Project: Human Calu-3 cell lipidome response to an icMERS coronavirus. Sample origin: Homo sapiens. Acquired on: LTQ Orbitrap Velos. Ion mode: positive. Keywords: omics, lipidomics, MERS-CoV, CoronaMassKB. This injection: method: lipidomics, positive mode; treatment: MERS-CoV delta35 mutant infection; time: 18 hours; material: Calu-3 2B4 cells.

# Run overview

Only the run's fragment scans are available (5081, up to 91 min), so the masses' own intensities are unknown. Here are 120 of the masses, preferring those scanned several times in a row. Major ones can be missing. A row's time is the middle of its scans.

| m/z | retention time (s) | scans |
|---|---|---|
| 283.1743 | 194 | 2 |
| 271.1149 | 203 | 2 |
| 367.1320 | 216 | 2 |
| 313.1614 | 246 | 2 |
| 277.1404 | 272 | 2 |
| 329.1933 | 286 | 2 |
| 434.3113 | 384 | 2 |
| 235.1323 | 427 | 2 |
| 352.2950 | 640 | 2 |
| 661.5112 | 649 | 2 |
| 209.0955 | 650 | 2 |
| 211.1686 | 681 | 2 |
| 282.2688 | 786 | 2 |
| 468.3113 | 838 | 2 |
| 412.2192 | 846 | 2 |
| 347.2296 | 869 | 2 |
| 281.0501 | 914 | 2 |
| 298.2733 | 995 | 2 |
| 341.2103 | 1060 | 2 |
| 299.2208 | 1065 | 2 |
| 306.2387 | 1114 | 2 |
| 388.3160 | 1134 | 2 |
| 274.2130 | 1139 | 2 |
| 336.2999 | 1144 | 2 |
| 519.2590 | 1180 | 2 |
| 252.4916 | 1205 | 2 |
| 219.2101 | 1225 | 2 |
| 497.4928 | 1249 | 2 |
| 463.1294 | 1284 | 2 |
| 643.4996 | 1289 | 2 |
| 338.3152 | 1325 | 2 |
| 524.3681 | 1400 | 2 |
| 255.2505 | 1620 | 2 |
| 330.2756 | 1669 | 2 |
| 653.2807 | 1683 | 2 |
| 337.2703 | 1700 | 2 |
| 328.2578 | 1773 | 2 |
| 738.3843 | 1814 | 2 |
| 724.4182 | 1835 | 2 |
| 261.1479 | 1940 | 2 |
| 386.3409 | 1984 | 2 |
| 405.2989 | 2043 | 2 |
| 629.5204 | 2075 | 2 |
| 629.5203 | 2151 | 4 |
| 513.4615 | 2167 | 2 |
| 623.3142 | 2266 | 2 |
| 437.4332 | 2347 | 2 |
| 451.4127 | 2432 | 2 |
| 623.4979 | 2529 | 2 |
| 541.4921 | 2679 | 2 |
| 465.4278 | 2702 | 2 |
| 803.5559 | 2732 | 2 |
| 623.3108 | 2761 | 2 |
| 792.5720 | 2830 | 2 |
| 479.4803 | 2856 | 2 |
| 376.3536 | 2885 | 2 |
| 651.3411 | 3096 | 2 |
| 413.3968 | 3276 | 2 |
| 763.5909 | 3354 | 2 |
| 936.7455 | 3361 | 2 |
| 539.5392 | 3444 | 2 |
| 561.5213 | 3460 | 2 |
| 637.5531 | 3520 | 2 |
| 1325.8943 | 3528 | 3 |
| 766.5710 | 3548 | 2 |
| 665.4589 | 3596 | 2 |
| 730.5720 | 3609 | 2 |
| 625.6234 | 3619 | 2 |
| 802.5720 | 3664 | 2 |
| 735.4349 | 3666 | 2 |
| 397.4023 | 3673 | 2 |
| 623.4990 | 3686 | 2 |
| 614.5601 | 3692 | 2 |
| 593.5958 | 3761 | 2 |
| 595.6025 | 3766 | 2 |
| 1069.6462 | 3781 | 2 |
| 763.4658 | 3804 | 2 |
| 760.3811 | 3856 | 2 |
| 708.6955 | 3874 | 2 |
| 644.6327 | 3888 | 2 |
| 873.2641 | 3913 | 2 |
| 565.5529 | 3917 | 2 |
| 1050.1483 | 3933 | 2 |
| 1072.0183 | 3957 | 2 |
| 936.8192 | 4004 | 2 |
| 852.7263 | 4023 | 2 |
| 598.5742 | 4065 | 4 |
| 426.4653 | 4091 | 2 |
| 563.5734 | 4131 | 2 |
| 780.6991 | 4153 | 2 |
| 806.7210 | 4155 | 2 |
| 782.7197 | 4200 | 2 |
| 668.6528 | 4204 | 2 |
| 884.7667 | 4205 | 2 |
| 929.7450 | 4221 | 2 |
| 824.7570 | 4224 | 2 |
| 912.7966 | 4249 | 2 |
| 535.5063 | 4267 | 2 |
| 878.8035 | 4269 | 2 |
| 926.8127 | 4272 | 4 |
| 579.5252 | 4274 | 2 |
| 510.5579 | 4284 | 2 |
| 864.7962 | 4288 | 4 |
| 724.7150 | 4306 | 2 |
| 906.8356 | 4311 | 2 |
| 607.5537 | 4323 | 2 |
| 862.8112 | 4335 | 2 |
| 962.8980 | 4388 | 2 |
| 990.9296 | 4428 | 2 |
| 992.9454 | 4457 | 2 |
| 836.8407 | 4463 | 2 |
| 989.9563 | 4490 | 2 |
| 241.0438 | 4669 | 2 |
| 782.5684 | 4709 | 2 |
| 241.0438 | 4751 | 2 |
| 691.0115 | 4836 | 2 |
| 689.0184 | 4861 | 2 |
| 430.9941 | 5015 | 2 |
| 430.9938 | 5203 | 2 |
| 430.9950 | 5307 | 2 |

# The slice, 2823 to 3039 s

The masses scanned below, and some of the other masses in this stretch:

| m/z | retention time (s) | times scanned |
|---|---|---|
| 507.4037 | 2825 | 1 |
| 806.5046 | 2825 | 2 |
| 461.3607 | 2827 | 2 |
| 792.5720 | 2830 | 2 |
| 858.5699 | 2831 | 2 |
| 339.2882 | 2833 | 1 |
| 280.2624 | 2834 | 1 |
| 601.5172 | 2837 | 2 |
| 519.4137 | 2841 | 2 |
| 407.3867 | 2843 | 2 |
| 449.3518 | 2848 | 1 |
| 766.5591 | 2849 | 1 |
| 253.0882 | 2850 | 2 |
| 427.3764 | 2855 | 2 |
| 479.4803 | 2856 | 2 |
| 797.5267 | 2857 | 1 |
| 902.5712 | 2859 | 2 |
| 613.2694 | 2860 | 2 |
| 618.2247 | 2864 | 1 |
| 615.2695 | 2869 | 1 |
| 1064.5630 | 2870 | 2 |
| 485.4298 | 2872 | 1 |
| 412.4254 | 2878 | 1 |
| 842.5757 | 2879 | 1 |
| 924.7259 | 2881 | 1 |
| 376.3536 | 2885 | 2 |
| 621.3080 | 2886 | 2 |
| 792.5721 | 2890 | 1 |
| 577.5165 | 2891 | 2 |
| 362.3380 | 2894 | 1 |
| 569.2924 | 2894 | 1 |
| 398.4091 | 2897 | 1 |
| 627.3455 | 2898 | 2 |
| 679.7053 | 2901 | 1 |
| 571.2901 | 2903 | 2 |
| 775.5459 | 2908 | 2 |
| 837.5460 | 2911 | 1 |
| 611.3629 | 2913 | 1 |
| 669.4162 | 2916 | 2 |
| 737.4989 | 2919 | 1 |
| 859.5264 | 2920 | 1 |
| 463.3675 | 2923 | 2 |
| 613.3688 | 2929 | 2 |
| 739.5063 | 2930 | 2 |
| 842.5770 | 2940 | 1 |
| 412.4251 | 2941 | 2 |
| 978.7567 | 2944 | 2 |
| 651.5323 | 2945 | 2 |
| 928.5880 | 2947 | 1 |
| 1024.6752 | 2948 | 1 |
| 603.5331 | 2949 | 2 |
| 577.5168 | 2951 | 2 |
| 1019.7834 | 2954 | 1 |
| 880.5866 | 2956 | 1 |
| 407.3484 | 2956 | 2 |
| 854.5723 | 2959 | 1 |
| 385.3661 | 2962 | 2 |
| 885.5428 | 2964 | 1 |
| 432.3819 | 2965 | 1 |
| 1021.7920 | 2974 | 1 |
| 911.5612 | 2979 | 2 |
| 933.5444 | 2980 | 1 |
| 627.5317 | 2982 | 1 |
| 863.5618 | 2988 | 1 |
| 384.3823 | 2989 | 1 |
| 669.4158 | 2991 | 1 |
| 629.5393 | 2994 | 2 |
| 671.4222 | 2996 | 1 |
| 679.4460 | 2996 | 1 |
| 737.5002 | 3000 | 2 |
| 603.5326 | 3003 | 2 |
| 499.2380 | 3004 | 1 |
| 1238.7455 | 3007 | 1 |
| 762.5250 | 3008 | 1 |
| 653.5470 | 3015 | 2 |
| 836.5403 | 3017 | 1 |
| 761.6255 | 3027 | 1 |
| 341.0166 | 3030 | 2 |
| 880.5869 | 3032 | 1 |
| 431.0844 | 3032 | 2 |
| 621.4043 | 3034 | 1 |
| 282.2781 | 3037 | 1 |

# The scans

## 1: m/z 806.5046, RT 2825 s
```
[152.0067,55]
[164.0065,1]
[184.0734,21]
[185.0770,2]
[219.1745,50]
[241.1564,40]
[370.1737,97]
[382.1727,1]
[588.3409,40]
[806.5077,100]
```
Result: [M+Na]+ of C48H69N3O6; a weak lead is CC(C)Cc1cc(Cn2c(=O)n(Cc3cc(CC(C)C)c(O)c(C(C)(C)C)c3)c(=O)n(Cc3cc(CC(C)C)c(O)c(C(C)(C)C)c3)c2=O)cc(C(C)(C)C)c1O or something close to it. Confidence 0.51. Class: Benzene and substituted derivatives.
Peaks:
152.0067 C3H3N3NaO3+
219.1745 C15H23O+
241.1564 C15H22NaO+
370.1737 C18H25N3NaO4+
806.5077 precursor

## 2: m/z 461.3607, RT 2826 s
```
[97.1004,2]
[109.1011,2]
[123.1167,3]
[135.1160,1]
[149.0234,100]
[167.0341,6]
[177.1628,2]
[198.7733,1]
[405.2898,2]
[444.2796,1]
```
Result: C29H49O4+; most likely C29H48O4 as [M+H]+. No structure assigned. Confidence 0.97. Class: Benzene and substituted derivatives.
Peaks:
149.0234 C8H5O3+
167.0341 C8H7O4+
Possible structures for C29H48O4 [M+H]+ (probability):
1-O-decyl 2-O-undecyl benzene-1,2-dicarboxylate, CCCCCCCCCCCOC(=O)c1ccccc1C(=O)OCCCCCCCCCC: 0.25
CCCCCCCCCCCCCCOC(=O)c1ccccc1C(=O)OC(C(C)C)C(C)C: 0.04
2-O-heptan-2-yl 1-O-tetradecyl benzene-1,2-dicarboxylate, CCCCCCCCCCCCCCOC(=O)c1ccccc1C(=O)OC(C)CCCCC: 0.03
1-O-decyl 2-O-(9-methyldecyl) benzene-1,2-dicarboxylate, CCCCCCCCCCOC(=O)c1ccccc1C(=O)OCCCCCCCCC(C)C: 0.03
not listed: 0.65

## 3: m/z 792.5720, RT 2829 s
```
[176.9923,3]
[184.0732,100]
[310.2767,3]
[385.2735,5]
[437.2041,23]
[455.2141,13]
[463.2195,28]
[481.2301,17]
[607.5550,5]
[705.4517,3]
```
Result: C42H83NO10P+; most likely C42H82NO10P as [M+H]+. No structure assigned. Confidence 0.75. Class: Glycerophospholipids.
Peaks:
184.0732 C5H15NO4P+
385.2735 C25H37O3+

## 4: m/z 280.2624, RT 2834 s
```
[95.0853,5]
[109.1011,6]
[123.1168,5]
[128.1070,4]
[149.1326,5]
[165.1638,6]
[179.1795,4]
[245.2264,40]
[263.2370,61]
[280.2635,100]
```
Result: The ion is C18H34NO+. Confidence 1.00.
Peaks:
95.0853 C7H11+
109.1011 C8H13+
123.1168 C9H15+
128.1070 C7H14NO+
149.1326 C11H17+
165.1638 C12H21+
179.1795 C13H23+
245.2264 C18H29+ (H2O + NH3 lost)
263.2370 C18H31O+ (NH3 lost)
280.2635 precursor

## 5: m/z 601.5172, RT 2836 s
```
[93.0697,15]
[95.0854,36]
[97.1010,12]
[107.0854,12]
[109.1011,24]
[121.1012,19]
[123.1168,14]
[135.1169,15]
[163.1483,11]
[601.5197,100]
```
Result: C39H69O4+; most likely C39H70O5 as [M+H-H2O]+. No structure assigned. Confidence 0.96. Class: Glycerolipids.
Peaks:
93.0697 C7H9+
95.0854 C7H11+
97.1010 C7H13+
107.0854 C8H11+
109.1011 C8H13+
121.1012 C9H13+
123.1168 C9H15+
135.1169 C10H15+
163.1483 C12H19+
601.5197 precursor

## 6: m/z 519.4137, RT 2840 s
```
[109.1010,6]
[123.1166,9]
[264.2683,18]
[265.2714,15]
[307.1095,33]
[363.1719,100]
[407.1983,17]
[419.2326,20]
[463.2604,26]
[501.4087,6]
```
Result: Tentative composition C31H55N2O4+. A better scan would help confirm this. Some main peaks are unassigned, so the spectrum may be mixed.

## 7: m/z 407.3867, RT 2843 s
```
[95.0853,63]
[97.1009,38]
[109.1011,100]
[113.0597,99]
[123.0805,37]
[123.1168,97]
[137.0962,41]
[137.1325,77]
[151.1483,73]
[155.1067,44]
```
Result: The ion is C27H51O2+. Confidence 0.94.
Peaks:
95.0853 C7H11+
97.1009 C7H13+
109.1011 C8H13+
113.0597 C6H9O2+
123.0805 C8H11O+
123.1168 C9H15+
137.0962 C9H13O+
137.1325 C10H17+
151.1483 C11H19+
155.1067 C9H15O2+

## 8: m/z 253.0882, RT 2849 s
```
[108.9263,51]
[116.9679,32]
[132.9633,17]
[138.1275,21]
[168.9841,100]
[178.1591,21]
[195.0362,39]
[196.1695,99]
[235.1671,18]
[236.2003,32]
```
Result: No annotation.

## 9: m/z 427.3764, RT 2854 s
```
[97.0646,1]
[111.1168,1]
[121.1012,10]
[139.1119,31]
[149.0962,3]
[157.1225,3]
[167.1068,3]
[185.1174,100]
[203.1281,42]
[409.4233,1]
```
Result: C26H51O4+; most likely C26H50O4 as [M+H]+. No structure assigned. Confidence 1.00. Class: Fatty Acyls.
Peaks:
121.1012 C9H13+
139.1119 C9H15O+
185.1174 C10H17O3+
203.1281 C10H19O4+
Possible structures for C26H50O4 [M+H]+ (probability):
bis (2ethylhexyl) sebacate, CCCCC(CC)COC(=O)CCCCCCCCC(=O)OCC(CC)CCCC: 0.22
Dioctyl sebacate, CCCCCCCCOC(=O)CCCCCCCCC(=O)OCCCCCCCC: 0.09
not listed: 0.69

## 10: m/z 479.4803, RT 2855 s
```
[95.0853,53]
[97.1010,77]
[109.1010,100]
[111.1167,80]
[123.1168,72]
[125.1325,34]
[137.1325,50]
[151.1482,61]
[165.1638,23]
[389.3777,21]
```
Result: Formula candidates: C32H63O2+, score 0.89. Under C32H63O2+: assigned product ions: 165.1638 C12H21+, 151.1482 C11H19+, 137.1325 C10H17+, 125.1325 C9H17+, 123.1168 C9H15+, 111.1167 C8H15+, 109.1010 C8H13+, 97.1010 C7H13+, 95.0853 C7H11+.

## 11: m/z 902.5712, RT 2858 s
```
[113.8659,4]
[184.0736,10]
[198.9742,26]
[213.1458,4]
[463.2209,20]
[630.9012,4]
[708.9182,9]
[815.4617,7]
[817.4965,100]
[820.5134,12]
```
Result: Tentative composition C47H85NO13P+. A better scan would help confirm this.

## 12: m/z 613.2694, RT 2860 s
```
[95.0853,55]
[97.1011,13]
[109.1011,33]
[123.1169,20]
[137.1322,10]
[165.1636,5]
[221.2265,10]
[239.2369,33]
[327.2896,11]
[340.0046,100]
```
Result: Low-mass fragments fit 137.1322 C10H17+, 123.1169 C9H15+, 109.1011 C8H13+, 97.1011 C7H13+, 95.0853 C7H11+.

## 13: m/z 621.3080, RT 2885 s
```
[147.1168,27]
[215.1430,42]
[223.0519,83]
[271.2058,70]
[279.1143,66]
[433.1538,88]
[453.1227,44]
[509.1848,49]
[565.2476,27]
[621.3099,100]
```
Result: C33H51O7P2+; most likely C33H50O7P2 as [M+H]+. No structure assigned. Confidence 0.96. Class: Benzene and substituted derivatives.
Peaks:
147.1168 C11H15+
215.1430 C15H19O+
223.0519 C11H12O3P+
271.2058 C19H27O+
279.1143 C15H20O3P+
433.1538 C19H31O7P2+
453.1227 C21H27O7P2+
509.1848 C25H35O7P2+
565.2476 C29H43O7P2+ (C4H8 lost)
621.3099 precursor

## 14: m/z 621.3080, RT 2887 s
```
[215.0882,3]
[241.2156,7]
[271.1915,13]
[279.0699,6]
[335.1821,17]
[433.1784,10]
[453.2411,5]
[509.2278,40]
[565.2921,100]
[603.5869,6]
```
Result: The ion is C33H51O7P2+. A better scan would help confirm this. Some main peaks are unassigned, so the spectrum may be mixed.

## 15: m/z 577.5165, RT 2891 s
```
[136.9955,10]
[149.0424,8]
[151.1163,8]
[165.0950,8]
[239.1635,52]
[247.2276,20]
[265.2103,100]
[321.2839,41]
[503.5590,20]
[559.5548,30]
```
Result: The ion is C37H69O4+. A better scan would help confirm this.

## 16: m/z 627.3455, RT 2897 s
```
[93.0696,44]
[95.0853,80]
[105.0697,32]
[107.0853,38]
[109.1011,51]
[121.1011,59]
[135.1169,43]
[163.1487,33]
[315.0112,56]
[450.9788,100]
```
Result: Low-mass fragments fit 163.1487 C12H19+, 135.1169 C10H15+, 121.1011 C9H13+, 109.1011 C8H13+, 107.0853 C8H11+, 105.0697 C8H9+, 95.0853 C7H11+, 93.0696 C7H9+.

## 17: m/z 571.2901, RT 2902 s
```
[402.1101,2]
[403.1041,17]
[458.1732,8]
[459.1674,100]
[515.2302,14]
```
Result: Tentatively Belfosdil, CCCCOP(=O)(CC(CCOc1ccccc1)CP(=O)(OCCCC)OCCCC)OCCCC (C27H50O7P2, [M+Na]+). Confidence 0.57. Class: Organic phosphonic acids and derivatives.
Peaks:
403.1041 C15H26NaO7P2+
459.1674 C19H34NaO7P2+
515.2302 C23H42NaO7P2+ (C4H8 lost)
Possible structures for C27H50O7P2 [M+Na]+ (probability):
Belfosdil, CCCCOP(=O)(CC(CCOc1ccccc1)CP(=O)(OCCCC)OCCCC)OCCCC: 0.57
not listed: 0.43

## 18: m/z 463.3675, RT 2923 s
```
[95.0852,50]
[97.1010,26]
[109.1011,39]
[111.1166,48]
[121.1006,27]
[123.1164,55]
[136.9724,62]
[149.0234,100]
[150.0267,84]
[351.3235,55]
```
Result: Low-mass fragments fit 123.1164 C9H15+, 121.1006 C9H13+, 111.1166 C8H15+, 109.1011 C8H13+, 97.1010 C7H13+, 95.0852 C7H11+.

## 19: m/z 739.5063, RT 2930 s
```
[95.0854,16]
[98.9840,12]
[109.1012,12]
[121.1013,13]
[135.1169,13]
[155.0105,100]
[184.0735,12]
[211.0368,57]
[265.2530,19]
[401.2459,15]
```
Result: Low-mass fragments fit 135.1169 C10H15+, 121.1013 C9H13+, 109.1012 C8H13+, 95.0854 C7H11+.

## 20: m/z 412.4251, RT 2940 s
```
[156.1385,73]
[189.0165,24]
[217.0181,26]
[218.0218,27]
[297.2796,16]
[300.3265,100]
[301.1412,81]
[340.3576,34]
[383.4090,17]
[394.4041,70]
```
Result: Low-mass fragments fit 156.1385 C9H18NO+.

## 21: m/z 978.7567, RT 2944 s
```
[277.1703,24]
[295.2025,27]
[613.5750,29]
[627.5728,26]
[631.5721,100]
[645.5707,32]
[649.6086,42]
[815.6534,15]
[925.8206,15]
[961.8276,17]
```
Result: Tentative composition C57H104NO11+. A better scan would help confirm this.

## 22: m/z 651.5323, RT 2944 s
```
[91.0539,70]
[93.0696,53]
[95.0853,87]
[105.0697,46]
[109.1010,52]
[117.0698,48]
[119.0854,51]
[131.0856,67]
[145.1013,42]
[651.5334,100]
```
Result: C43H71O4+; most likely C43H72O5 as [M+H-H2O]+. No structure assigned. Confidence 0.95. Class: Glycerolipids.
Peaks:
91.0539 C7H7+
93.0696 C7H9+
95.0853 C7H11+
105.0697 C8H9+
109.1010 C8H13+
117.0698 C9H9+
119.0854 C9H11+
131.0856 C10H11+
145.1013 C11H13+
651.5334 precursor

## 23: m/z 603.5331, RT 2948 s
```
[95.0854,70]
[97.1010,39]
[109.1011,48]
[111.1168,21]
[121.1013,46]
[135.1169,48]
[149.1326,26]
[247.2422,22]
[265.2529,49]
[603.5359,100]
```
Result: C39H71O4+; most likely C39H72O5 as [M+H-H2O]+. No structure assigned. Confidence 0.96. Class: Glycerolipids.
Peaks:
95.0854 C7H11+
97.1010 C7H13+
109.1011 C8H13+
111.1168 C8H15+
121.1013 C9H13+
135.1169 C10H15+
149.1326 C11H17+
247.2422 C18H31+
265.2529 C18H33O+
603.5359 precursor

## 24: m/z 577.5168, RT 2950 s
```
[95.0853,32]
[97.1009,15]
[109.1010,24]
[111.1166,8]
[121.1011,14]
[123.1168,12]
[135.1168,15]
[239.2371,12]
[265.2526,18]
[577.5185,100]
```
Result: The ion is C37H69O4+. Confidence 1.00. Class: Glycerolipids.
Peaks:
95.0853 C7H11+
97.1009 C7H13+
109.1010 C8H13+
111.1166 C8H15+
121.1011 C9H13+
123.1168 C9H15+
135.1168 C10H15+
239.2371 C16H31O+
265.2526 C18H33O+
577.5185 precursor

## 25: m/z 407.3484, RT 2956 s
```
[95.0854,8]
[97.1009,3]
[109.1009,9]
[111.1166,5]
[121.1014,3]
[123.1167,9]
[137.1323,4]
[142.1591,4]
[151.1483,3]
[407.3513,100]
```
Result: Tentative composition C24H48NaO3+. Confidence 0.74.
Peaks:
95.0854 C7H11+
97.1009 C7H13+
109.1009 C8H13+
111.1166 C8H15+
121.1014 C9H13+
123.1167 C9H15+
137.1323 C10H17+
151.1483 C11H19+
407.3513 precursor

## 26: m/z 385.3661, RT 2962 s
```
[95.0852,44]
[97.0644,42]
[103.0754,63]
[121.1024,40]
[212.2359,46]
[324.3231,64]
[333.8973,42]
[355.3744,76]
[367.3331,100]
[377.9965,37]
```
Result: Tentative composition C24H49O3+. Another ion of the same compound would help confirm this.

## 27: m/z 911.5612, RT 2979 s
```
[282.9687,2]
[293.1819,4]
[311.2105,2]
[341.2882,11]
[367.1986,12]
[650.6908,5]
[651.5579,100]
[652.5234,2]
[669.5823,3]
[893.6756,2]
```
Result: C49H84O13P+; most likely C49H83O13P as [M+H]+. No structure assigned. Confidence 0.87. Class: Glycerophospholipids. A better scan would help confirm this.
Peaks:
651.5579 C40H75O6+

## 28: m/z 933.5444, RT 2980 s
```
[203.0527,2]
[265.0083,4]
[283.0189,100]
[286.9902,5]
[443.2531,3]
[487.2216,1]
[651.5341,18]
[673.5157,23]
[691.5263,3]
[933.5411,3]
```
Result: Comes out with scan 27, and together they fit one molecule, C49H83O13P, as [M+H]+ there and [M+Na]+ here. [M+Na]+ of PI 40:6, C49H83O13P. Confidence 0.98.
Peaks:
265.0083 C6H11NaO8P+
283.0189 C6H13NaO9P+
933.5411 precursor

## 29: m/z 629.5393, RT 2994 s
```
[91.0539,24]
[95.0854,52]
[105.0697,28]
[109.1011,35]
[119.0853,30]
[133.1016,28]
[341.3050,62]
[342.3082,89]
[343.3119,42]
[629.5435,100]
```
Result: Tentative composition C41H71O4+. The selected precursor is its M+2 isotope peak. Confidence 0.59.

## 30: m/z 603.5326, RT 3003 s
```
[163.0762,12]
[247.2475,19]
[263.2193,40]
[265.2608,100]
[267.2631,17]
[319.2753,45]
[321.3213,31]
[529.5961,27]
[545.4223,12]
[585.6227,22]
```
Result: The ion is C39H71O4+. A better scan would help confirm this. Some main peaks are unassigned, so the spectrum may be mixed.

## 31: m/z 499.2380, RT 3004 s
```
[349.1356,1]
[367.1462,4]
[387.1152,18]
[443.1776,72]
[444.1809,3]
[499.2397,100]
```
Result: Tentative composition C32H36O3P+. Confidence 0.73.
Peaks:
367.1462 C22H24O3P+
387.1152 C24H20O3P+
443.1776 C28H28O3P+ (C4H8 lost)
499.2397 precursor

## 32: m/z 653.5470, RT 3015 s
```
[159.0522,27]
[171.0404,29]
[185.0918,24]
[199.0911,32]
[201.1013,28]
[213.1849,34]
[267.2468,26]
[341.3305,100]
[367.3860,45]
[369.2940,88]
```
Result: The ion is C43H73O4+. A better scan would help confirm this. Some main peaks are unassigned, so the spectrum may be mixed.

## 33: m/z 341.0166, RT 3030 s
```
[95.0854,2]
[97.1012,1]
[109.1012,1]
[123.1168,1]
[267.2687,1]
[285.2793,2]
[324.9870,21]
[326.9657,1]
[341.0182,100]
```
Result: Formula candidates: C10H15O9P2+, score 0.16. Low-mass fragments fit 109.1012 C8H13+, 95.0854 C7H11+.

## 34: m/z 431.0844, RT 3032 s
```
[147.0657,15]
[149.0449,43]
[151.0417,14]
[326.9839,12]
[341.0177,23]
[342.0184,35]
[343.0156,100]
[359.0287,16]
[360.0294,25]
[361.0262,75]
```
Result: Likely metal adduct ion. Confidence 0.54.

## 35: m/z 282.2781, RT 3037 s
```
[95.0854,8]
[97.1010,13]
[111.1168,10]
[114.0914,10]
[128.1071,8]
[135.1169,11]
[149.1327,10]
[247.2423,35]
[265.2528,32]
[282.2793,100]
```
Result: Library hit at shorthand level: FA 18:1 amide | C18H35NO | [M+H]+. The chain is known only by its carbons and double bonds. (fatty acid amide).
Peaks:
95.0854 C7H11+
97.1010 C7H13+
111.1168 C8H15+
114.0914 C6H12NO+
128.1071 C7H14NO+
135.1169 C10H15+
149.1327 C11H17+
247.2423 C18H31+ (H2O + NH3 lost)
265.2528 C18H33O+ (NH3 lost)
282.2793 precursor

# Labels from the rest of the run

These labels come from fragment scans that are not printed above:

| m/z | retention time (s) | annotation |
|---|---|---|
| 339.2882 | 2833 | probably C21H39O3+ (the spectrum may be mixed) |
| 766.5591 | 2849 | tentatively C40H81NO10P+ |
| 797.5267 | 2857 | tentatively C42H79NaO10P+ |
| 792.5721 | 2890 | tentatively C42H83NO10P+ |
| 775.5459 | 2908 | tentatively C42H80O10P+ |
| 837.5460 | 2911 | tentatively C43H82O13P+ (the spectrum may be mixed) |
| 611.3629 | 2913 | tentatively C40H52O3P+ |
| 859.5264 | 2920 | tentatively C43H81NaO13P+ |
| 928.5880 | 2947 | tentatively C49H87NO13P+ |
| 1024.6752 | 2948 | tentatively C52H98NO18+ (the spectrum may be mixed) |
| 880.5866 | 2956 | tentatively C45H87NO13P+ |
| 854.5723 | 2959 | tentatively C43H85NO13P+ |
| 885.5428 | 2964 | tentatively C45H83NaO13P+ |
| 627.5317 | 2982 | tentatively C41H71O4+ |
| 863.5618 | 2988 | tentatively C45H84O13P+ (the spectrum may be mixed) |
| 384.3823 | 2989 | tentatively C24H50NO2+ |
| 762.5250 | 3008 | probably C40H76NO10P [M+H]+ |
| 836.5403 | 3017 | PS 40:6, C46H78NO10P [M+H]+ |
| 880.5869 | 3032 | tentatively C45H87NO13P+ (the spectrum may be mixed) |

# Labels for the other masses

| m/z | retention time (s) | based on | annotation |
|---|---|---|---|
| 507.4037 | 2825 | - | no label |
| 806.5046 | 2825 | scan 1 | tentatively CC(C)Cc1cc(Cn2c(=O)n(Cc3cc(CC(C)C)c(O)c(C(C)(C)C)c3)c(=O)n(Cc3cc(CC(C)C)c(O)c(C(C)(C)C)c3)c2=O)cc(C(C)(C)C)c1O or an isomer, C48H69N3O6 [M+Na]+, usually a lab contaminant |
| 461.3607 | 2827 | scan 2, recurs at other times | probably C29H48O4 [M+H]+ (perhaps background, or a peak's tail) |
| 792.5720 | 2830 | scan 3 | probably C42H82NO10P [M+H]+ |
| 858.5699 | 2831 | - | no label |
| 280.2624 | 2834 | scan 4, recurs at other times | C18H34NO+ (perhaps background, or a peak's tail) |
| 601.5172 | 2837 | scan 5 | probably C39H70O5 [M+H-H2O]+ |
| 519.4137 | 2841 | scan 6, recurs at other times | tentatively C31H55N2O4+ (the spectrum may be mixed) (perhaps background, or a peak's tail) |
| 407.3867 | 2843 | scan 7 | C27H51O2+ |
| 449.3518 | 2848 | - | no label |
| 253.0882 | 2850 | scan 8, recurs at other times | no label (perhaps background, or a peak's tail) |
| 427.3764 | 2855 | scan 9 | probably C26H50O4 [M+H]+ |
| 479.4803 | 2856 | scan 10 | no label |
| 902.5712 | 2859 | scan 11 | tentatively C47H85NO13P+ |
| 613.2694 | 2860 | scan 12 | no label |
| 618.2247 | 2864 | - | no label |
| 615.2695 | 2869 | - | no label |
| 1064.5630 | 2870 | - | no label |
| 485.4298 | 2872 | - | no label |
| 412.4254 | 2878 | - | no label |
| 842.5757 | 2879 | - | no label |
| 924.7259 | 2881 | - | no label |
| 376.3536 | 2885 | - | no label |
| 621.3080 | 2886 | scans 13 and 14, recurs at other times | probably C33H50O7P2 [M+H]+ (perhaps background, or a peak's tail) |
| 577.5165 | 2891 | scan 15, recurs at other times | probably C37H69O4+ (perhaps background, or a peak's tail) |
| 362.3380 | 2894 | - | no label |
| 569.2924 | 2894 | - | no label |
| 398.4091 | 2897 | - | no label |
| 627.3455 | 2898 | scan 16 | no label |
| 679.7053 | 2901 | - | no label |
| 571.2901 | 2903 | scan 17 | tentatively Belfosdil, C27H50O7P2 [M+Na]+ |
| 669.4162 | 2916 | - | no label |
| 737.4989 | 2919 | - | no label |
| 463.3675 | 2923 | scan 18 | no label |
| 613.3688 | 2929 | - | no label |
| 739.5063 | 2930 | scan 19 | no label |
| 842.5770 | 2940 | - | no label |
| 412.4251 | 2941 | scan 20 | no label |
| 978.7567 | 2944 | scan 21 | tentatively C57H104NO11+ |
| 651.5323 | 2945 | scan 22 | probably C43H72O5 [M+H-H2O]+ |
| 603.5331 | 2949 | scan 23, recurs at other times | probably C39H72O5 [M+H-H2O]+ (perhaps background, or a peak's tail) |
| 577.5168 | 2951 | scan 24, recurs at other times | C37H69O4+ (perhaps background, or a peak's tail) |
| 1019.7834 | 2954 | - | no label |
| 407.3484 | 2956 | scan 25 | tentatively C24H48NaO3+ |
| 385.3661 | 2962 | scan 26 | tentatively C24H49O3+ |
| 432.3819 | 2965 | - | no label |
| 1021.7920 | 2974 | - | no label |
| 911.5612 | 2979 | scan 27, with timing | probably [M+H]+ of the molecule that gives 933.5444 (PI 40:6) |
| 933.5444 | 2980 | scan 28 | PI 40:6, C49H83O13P [M+Na]+ |
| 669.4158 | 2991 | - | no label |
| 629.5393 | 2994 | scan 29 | perhaps an isotope peak of C41H71O4+ |
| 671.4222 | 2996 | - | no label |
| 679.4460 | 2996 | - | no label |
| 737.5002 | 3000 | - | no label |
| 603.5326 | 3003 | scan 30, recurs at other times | probably C39H71O4+ (the spectrum may be mixed) (perhaps background, or a peak's tail) |
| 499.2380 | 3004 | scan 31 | tentatively C32H36O3P+ |
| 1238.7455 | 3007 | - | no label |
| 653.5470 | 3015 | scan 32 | probably C43H73O4+ (the spectrum may be mixed) |
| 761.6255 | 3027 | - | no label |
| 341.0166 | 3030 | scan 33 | no label |
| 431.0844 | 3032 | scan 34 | probably a metal adduct ion |
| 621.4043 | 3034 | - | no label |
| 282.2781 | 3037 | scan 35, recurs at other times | putatively FA 18:1 amide, C18H35NO [M+H]+, usually a lab contaminant (perhaps background, or a peak's tail) |

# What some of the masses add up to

- At 2980 s, 2 masses probably come from one molecule, PI 40:6 (C49H83O13P): 933.5444 [M+Na]+ and 911.5612 [M+H]+.